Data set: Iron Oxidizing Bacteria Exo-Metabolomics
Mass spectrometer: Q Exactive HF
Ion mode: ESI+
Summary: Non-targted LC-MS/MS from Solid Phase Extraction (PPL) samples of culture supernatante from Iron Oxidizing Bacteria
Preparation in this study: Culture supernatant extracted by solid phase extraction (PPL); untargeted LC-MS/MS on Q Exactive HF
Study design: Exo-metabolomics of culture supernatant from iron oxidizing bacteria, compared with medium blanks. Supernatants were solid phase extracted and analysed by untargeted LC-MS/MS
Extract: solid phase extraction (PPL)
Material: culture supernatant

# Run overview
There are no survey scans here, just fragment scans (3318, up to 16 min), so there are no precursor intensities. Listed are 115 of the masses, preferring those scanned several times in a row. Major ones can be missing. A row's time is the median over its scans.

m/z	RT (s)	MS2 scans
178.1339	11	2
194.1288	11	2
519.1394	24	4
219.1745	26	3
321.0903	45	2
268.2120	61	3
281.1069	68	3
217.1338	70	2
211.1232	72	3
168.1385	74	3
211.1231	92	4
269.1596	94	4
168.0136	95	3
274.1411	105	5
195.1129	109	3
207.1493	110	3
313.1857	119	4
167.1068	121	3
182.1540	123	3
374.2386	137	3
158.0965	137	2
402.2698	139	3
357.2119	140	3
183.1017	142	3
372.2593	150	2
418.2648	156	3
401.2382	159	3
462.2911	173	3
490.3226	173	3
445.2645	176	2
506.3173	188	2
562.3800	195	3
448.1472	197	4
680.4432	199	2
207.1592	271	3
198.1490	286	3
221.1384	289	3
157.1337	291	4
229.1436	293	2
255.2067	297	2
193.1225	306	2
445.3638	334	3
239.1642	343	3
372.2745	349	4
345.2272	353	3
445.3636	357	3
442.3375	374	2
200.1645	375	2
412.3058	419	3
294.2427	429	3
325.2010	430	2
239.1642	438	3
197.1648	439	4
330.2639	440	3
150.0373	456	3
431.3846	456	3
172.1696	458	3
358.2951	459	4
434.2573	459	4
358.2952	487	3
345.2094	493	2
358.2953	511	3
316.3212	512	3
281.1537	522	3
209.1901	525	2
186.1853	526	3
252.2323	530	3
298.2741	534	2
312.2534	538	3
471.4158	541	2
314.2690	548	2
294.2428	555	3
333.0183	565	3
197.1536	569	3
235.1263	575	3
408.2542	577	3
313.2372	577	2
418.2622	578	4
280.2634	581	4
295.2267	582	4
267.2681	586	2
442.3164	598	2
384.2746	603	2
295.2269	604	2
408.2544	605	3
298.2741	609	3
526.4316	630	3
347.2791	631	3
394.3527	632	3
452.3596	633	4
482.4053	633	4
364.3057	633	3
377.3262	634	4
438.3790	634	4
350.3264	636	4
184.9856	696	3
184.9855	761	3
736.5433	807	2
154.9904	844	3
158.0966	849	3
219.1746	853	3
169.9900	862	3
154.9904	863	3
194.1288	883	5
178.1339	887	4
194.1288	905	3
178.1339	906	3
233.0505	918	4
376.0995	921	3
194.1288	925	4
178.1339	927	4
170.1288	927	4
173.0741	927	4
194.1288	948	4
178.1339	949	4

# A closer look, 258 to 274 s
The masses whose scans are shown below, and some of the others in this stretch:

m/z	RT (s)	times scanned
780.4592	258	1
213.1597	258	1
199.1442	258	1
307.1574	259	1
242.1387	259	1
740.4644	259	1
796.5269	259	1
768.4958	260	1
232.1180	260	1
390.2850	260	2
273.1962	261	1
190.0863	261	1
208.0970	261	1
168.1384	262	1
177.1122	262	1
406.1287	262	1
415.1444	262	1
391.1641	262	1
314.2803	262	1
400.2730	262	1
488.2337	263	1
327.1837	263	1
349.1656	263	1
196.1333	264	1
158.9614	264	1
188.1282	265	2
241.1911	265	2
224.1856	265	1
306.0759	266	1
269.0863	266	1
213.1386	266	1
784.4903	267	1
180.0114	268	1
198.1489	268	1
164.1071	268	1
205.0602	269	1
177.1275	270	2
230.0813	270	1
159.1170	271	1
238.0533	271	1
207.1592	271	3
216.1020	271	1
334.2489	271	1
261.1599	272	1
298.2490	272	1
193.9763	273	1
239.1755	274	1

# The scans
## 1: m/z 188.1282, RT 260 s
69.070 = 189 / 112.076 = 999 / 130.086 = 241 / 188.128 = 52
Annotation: Likely formula C9H17NO3 ([M+H]+, ion C9H18NO3+). (p = 0.96).
Assigned peaks: m/z 188.128 C9H18NO3+ precursor; m/z 130.086 C6H12NO2+ loss of C3H6O; m/z 112.076 C6H10NO+ loss of C3H8O2; m/z 69.070 C5H9+

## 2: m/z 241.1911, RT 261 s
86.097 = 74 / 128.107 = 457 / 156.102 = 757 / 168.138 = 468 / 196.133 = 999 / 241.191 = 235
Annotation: Likely formula C13H24N2O2 ([M+H]+, ion C13H25N2O2+). (p = 0.79).
Assigned peaks: m/z 241.191 C13H25N2O2+ precursor; m/z 196.133 C11H18NO2+ loss of C2H7N; m/z 168.138 C10H18NO+ loss of C3H7NO; m/z 156.102 C8H14NO2+ loss of C5H11N; m/z 128.107 C7H14NO+; m/z 86.097 C5H12N+

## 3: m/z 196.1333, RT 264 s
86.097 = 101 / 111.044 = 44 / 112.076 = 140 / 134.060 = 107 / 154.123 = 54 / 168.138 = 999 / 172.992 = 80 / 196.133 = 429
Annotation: Composition C11H18NO2+; not identified further. (p = 1.00).
Assigned peaks: m/z 196.133 C11H18NO2+ precursor; m/z 168.138 C10H18NO+ loss of CO; m/z 154.123 C9H16NO+ loss of C2H2O; m/z 134.060 C8H8NO+; m/z 112.076 C6H10NO+ loss of C5H8O; m/z 111.044 C6H7O2+ loss of C5H11N; m/z 86.097 C5H12N+

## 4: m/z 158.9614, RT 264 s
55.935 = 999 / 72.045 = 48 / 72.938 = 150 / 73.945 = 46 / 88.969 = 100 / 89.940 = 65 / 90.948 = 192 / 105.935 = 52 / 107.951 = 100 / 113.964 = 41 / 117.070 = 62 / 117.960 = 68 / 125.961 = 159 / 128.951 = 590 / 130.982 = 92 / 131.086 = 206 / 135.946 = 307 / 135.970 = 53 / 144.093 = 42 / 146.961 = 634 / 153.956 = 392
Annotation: Likely salt cluster ion. (p = 0.80)

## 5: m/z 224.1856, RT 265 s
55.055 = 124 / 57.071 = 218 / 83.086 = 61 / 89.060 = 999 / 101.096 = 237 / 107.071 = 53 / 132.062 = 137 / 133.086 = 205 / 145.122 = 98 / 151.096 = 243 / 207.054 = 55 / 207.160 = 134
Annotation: Triethylene glycol monobutyl ether, CCCCOCCOCCOCCO; C10H22O4, [M+NH4]+. No standard was run. (p = 0.96).
Possible structures for C10H22O4 [M+NH4]+ (probability): 0.96 Triethylene glycol monobutyl ether, CCCCOCCOCCOCCO; 0.04 other
Assigned peaks: m/z 207.160 C10H23O4+ loss of NH3; m/z 151.096 C6H15O4+ loss of C4H11N; m/z 145.122 C8H17O2+; m/z 107.071 C4H11O3+; m/z 101.096 C6H13O+; m/z 89.060 C4H9O2+; m/z 83.086 C6H11+; m/z 57.071 C4H9+; m/z 55.055 C4H7+

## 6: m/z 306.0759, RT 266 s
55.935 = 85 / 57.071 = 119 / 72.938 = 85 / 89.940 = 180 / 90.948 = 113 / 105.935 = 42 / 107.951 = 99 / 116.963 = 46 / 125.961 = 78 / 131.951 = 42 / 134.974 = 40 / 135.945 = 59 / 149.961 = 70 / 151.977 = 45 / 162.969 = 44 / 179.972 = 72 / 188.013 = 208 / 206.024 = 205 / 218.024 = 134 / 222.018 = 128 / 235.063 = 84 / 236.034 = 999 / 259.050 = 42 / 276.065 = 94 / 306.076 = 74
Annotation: Probably not a sample metabolite as such: iron adduct ion, FeC11H22O6+. (p = 0.87)

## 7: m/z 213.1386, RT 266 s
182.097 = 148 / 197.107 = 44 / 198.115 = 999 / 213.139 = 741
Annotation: Likely formula C14H16N2 ([M+H]+, ion C14H17N2+). (p = 0.98).
Assigned peaks: m/z 213.139 C14H17N2+ precursor; m/z 198.115 C13H14N2+•; m/z 182.097 C13H12N+ loss of CH5N

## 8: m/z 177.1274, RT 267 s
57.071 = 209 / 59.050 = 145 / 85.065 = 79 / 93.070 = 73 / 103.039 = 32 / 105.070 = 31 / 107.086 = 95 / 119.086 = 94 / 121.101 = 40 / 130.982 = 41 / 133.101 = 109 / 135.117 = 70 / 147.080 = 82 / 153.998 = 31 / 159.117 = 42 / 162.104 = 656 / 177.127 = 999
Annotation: Likely formula C12H16O ([M+H]+, ion C12H17O+). (p = 0.86).
Possible structures for C12H16O [M+H]+ (probability): 0.05 3-methyl-3-(4-methylphenyl)butan-2-one, CC(=O)C(C)(C)c1ccc(C)cc1; 0.05 2,2-dimethyl-1-(4-methylphenyl)propan-1-one, Cc1ccc(C(=O)C(C)(C)C)cc1; 0.90 other
Assigned peaks: m/z 177.127 C12H17O+ precursor; m/z 162.104 C11H14O+•; m/z 159.117 C12H15+ loss of H2O; m/z 147.080 C10H11O+ loss of C2H6; m/z 135.117 C10H15+ loss of C2H2O; m/z 133.101 C10H13+ loss of C2H4O; m/z 121.101 C9H13+ loss of C3H4O; m/z 119.086 C9H11+ loss of C3H6O; m/z 107.086 C8H11+ loss of C4H6O; m/z 105.070 C8H9+ loss of C4H8O; m/z 93.070 C7H9+ loss of C5H8O; m/z 85.065 C5H9O+ loss of C7H8; m/z 59.050 C3H7O+; m/z 57.071 C4H9+

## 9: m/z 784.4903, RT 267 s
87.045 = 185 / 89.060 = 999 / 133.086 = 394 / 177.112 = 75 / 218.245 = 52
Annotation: [M+NH4]+ of C34H70O18, probably HO-PEG17-OH, OCCOCCOCCOCCOCCOCCOCCOCCOCCOCCOCCOCCOCCOCCOCCOCCOCCO. (p = 0.87). Class: Organooxygen compounds.
Possible structures for C34H70O18 [M+NH4]+ (probability): 0.87 HO-PEG17-OH, OCCOCCOCCOCCOCCOCCOCCOCCOCCOCCOCCOCCOCCOCCOCCOCCOCCO; 0.13 other
Assigned peaks: m/z 177.112 C8H17O4+; m/z 133.086 C6H13O3+; m/z 89.060 C4H9O2+; m/z 87.045 C4H7O2+

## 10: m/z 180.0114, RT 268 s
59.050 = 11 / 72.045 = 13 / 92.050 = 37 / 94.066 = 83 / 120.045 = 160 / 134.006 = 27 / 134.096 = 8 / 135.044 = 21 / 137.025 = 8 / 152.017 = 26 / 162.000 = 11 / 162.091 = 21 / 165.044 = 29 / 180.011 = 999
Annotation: Likely formula C8H5NO2S ([M+H]+, ion C8H6NO2S+). (p = 0.95).
Possible structures for C8H5NO2S [M+H]+ (probability): 0.29 4-isothiocyanatobenzoic acid, O=C(O)c1ccc(N=C=S)cc1; 0.07 Thieno[2,3-b]pyridine-2-carboxylic acid, O=C(O)c1cc2cccnc2s1; 0.05 3-hydroxysulfanylindol-2-one, O=C1N=c2ccccc2=C1SO; 0.59 other
Assigned peaks: m/z 180.011 C8H6NO2S+ precursor; m/z 152.017 C7H6NOS+ loss of CO; m/z 134.006 C7H4NS+ loss of CH2O2; m/z 120.045 C7H6NO+ loss of COS; m/z 92.050 C6H6N+ loss of C2O2S

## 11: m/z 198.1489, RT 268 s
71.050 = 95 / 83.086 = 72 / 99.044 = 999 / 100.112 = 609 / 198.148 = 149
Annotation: Composition C11H20NO2+; not identified further. (p = 1.00).
Assigned peaks: m/z 198.148 C11H20NO2+ precursor; m/z 100.112 C6H14N+ loss of C5H6O2; m/z 99.044 C5H7O2+ loss of C6H13N; m/z 83.086 C6H11+; m/z 71.050 C4H7O+

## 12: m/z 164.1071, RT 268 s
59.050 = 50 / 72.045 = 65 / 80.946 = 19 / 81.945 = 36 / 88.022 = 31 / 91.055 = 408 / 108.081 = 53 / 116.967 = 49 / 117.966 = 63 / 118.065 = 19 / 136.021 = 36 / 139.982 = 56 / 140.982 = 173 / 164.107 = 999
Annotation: Likely formula C10H13NO ([M+H]+, ion C10H14NO+). (p = 0.94).
Assigned peaks: m/z 164.107 C10H14NO+ precursor; m/z 118.065 C8H8N+ loss of C2H6O; m/z 108.081 C7H10N+ loss of C3H4O; m/z 91.055 C7H7+ loss of C3H7NO; m/z 72.045 C3H6NO+ loss of C7H8; m/z 59.050 C3H7O+

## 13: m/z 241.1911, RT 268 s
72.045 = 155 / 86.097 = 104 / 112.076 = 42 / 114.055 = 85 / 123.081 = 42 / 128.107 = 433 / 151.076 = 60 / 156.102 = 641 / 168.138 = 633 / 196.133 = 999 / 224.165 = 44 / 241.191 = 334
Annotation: Likely formula C13H24N2O2 ([M+H]+, ion C13H25N2O2+). (p = 0.77).
Assigned peaks: m/z 241.191 C13H25N2O2+ precursor; m/z 224.165 C13H22NO2+ loss of NH3; m/z 196.133 C11H18NO2+ loss of C2H7N; m/z 168.138 C10H18NO+ loss of C3H7NO; m/z 156.102 C8H14NO2+ loss of C5H11N; m/z 128.107 C7H14NO+; m/z 123.081 C8H11O+; m/z 114.055 C5H8NO2+; m/z 112.076 C6H10NO+; m/z 86.097 C5H12N+; m/z 72.045 C3H6NO+

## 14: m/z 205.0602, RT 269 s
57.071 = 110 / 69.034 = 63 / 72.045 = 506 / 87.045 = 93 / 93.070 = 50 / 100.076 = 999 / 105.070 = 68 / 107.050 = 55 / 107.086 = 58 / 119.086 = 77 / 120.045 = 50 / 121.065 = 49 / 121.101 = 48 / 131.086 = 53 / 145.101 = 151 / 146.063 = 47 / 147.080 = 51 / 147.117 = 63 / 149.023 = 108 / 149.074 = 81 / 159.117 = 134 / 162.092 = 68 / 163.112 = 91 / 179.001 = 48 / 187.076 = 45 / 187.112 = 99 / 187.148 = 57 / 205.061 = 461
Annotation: Composition C6H15NaO4P+; not identified further. This ion alone may not settle the call. Much of the strong signal is not assigned to this ion.

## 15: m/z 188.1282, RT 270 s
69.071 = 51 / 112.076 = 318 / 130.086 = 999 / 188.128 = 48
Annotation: Likely formula C9H17NO3 ([M+H]+, ion C9H18NO3+). (p = 0.93). Class: Piperidines.
Assigned peaks: m/z 188.128 C9H18NO3+ precursor; m/z 130.086 C6H12NO2+ loss of C3H6O; m/z 112.076 C6H10NO+ loss of C3H8O2; m/z 69.071 C5H9+

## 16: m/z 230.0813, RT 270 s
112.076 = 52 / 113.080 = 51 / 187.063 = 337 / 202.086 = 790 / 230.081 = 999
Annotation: Likely formula C13H11NO3 ([M+H]+, ion C13H12NO3+). (p = 0.85).
Assigned peaks: m/z 230.081 C13H12NO3+ precursor; m/z 202.086 C12H12NO2+ loss of CO; m/z 187.063 C11H9NO2+•

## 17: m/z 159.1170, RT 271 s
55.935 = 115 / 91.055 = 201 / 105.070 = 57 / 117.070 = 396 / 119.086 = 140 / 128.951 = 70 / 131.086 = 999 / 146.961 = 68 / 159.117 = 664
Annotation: Elutes with scan 8, and the two masses fit one molecule, C12H16O, as [M+H]+ there and [M+H-H2O]+ here. The ion is then C12H15+.
Assigned peaks: m/z 159.117 C12H15+ precursor; m/z 131.086 C10H11+ loss of C2H4; m/z 119.086 C9H11+ loss of C3H4; m/z 117.070 C9H9+ loss of C3H6; m/z 105.070 C8H9+ loss of C4H6; m/z 91.055 C7H7+ loss of C5H8

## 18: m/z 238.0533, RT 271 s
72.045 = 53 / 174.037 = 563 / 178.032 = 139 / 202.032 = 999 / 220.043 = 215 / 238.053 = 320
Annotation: Likely formula C11H11NO3S ([M+H]+, ion C11H12NO3S+). (p = 0.87).
Possible structures for C11H11NO3S [M+H]+ (probability): 0.17 O=C(O)CC(O)Cc1nc2ccccc2s1 (in silico); 0.83 other
Assigned peaks: m/z 238.053 C11H12NO3S+ precursor; m/z 220.043 C11H10NO2S+ loss of H2O; m/z 202.032 C11H8NOS+ loss of 2 H2O; m/z 178.032 C9H8NOS+ loss of C2H4O2; m/z 174.037 C10H8NS+ loss of CH2O2 + H2O; m/z 72.045 C3H6NO+

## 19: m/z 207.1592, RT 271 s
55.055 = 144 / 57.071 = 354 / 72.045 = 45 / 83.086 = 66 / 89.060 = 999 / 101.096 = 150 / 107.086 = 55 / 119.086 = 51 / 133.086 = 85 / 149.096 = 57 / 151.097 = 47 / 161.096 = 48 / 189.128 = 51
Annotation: [M+H]+ of C10H22O4; best candidate, uncertain: Triethylene glycol monobutyl ether, CCCCOCCOCCOCCO. (p = 0.58).
Possible structures for C10H22O4 [M+H]+ (probability): 0.58 Triethylene glycol monobutyl ether, CCCCOCCOCCOCCO; 0.42 other
Assigned peaks: m/z 151.097 C6H15O4+ loss of C4H8; m/z 133.086 C6H13O3+ loss of C4H10O; m/z 119.086 C9H11+; m/z 107.086 C8H11+; m/z 101.096 C6H13O+; m/z 89.060 C4H9O2+; m/z 83.086 C6H11+; m/z 57.071 C4H9+; m/z 55.055 C4H7+

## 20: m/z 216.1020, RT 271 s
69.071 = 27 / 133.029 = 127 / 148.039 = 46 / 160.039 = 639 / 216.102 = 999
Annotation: Composition C13H14NO2+; not identified further. (p = 0.99).
Assigned peaks: m/z 216.102 C13H14NO2+ precursor; m/z 160.039 C9H6NO2+ loss of C4H8; m/z 148.039 C8H6NO2+ loss of C5H8; m/z 133.029 C8H5O2+ loss of C5H9N; m/z 69.071 C5H9+

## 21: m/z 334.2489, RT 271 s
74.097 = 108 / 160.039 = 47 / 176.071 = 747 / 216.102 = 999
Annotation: Low-mass fragments fit 74.097 C4H12N+. Formula candidates: C19H32N3O2+, score 0.23. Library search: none.

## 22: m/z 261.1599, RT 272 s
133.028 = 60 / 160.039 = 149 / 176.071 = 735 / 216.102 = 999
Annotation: Likely formula C15H20N2O2 ([M+H]+, ion C15H21N2O2+). (p = 0.98). Class: Piperidines.
Possible structures for C15H20N2O2 [M+H]+ (probability): 0.22 CN(C)C(=O)c1ccccc1C(=O)N1CCCCC1 (in silico); 0.78 other
Assigned peaks: m/z 216.102 C13H14NO2+ loss of C2H7N; m/z 176.071 C10H10NO2+ loss of C5H11N; m/z 160.039 C9H6NO2+; m/z 133.028 C8H5O2+

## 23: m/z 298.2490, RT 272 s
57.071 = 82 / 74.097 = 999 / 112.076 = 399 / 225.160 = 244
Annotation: Formula candidates: C16H32N3O2+, score 0.80. Top candidate: [M+H]+ of C16H31N3O2. Assuming C16H32N3O2+: peaks explained: 225.160 C12H21N2O2+, 112.076 C6H10NO+, 74.097 C4H12N+, 57.071 C4H9+. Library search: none.

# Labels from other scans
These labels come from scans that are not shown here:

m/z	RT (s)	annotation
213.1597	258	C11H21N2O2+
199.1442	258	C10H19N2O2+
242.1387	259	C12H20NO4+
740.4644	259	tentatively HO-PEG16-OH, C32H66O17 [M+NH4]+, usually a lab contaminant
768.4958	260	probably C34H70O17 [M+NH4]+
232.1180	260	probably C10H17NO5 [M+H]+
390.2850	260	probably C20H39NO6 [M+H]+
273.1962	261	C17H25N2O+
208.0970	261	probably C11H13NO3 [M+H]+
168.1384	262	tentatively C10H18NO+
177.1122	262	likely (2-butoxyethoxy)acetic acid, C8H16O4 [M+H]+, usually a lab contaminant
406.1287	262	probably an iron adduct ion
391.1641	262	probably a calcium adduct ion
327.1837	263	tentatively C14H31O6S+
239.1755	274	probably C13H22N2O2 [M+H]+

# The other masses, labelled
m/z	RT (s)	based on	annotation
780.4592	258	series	likely a PEG-type polymer or detergent, one of a series 44.026 Da apart in neutral mass
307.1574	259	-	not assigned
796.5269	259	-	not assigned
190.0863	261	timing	probably [M+H-H2O]+ of the molecule that gives 208.0970 (C11H13NO3)
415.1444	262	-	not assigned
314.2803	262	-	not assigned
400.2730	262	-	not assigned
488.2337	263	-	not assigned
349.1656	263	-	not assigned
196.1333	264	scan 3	C11H18NO2+
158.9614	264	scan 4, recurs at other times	probably a salt cluster ion (perhaps background, or a peak's tail)
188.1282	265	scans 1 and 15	probably C9H17NO3 [M+H]+
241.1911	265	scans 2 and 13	probably C13H24N2O2 [M+H]+
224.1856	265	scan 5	Triethylene glycol monobutyl ether, C10H22O4 [M+NH4]+, usually a lab contaminant
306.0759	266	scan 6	probably an iron adduct ion
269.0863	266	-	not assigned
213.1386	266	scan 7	probably C14H16N2 [M+H]+
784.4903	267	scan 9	likely HO-PEG17-OH, C34H70O18 [M+NH4]+, usually a lab contaminant
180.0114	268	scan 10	probably C8H5NO2S [M+H]+
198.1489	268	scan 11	C11H20NO2+
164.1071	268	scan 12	probably C10H13NO [M+H]+
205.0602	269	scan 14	probably C6H15NaO4P+ (the spectrum may be mixed)
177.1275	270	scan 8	probably C12H16O [M+H]+
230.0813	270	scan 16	probably C13H11NO3 [M+H]+
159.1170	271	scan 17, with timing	probably [M+H-H2O]+ of the molecule that gives 177.1275 (C12H16O)
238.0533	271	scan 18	probably C11H11NO3S [M+H]+
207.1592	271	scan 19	tentatively Triethylene glycol monobutyl ether, C10H22O4 [M+H]+, usually a lab contaminant
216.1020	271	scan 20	C13H14NO2+
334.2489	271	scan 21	not assigned
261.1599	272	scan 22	probably C15H20N2O2 [M+H]+
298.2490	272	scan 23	not assigned
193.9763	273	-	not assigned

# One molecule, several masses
- At 261 s, 2 masses probably come from one molecule, C11H13NO3: 208.0970 [M+H]+ and 190.0863 [M+H-H2O]+.
- At 270 s, 2 masses probably come from one molecule, C12H16O: 177.1275 [M+H]+ and 159.1170 [M+H-H2O]+.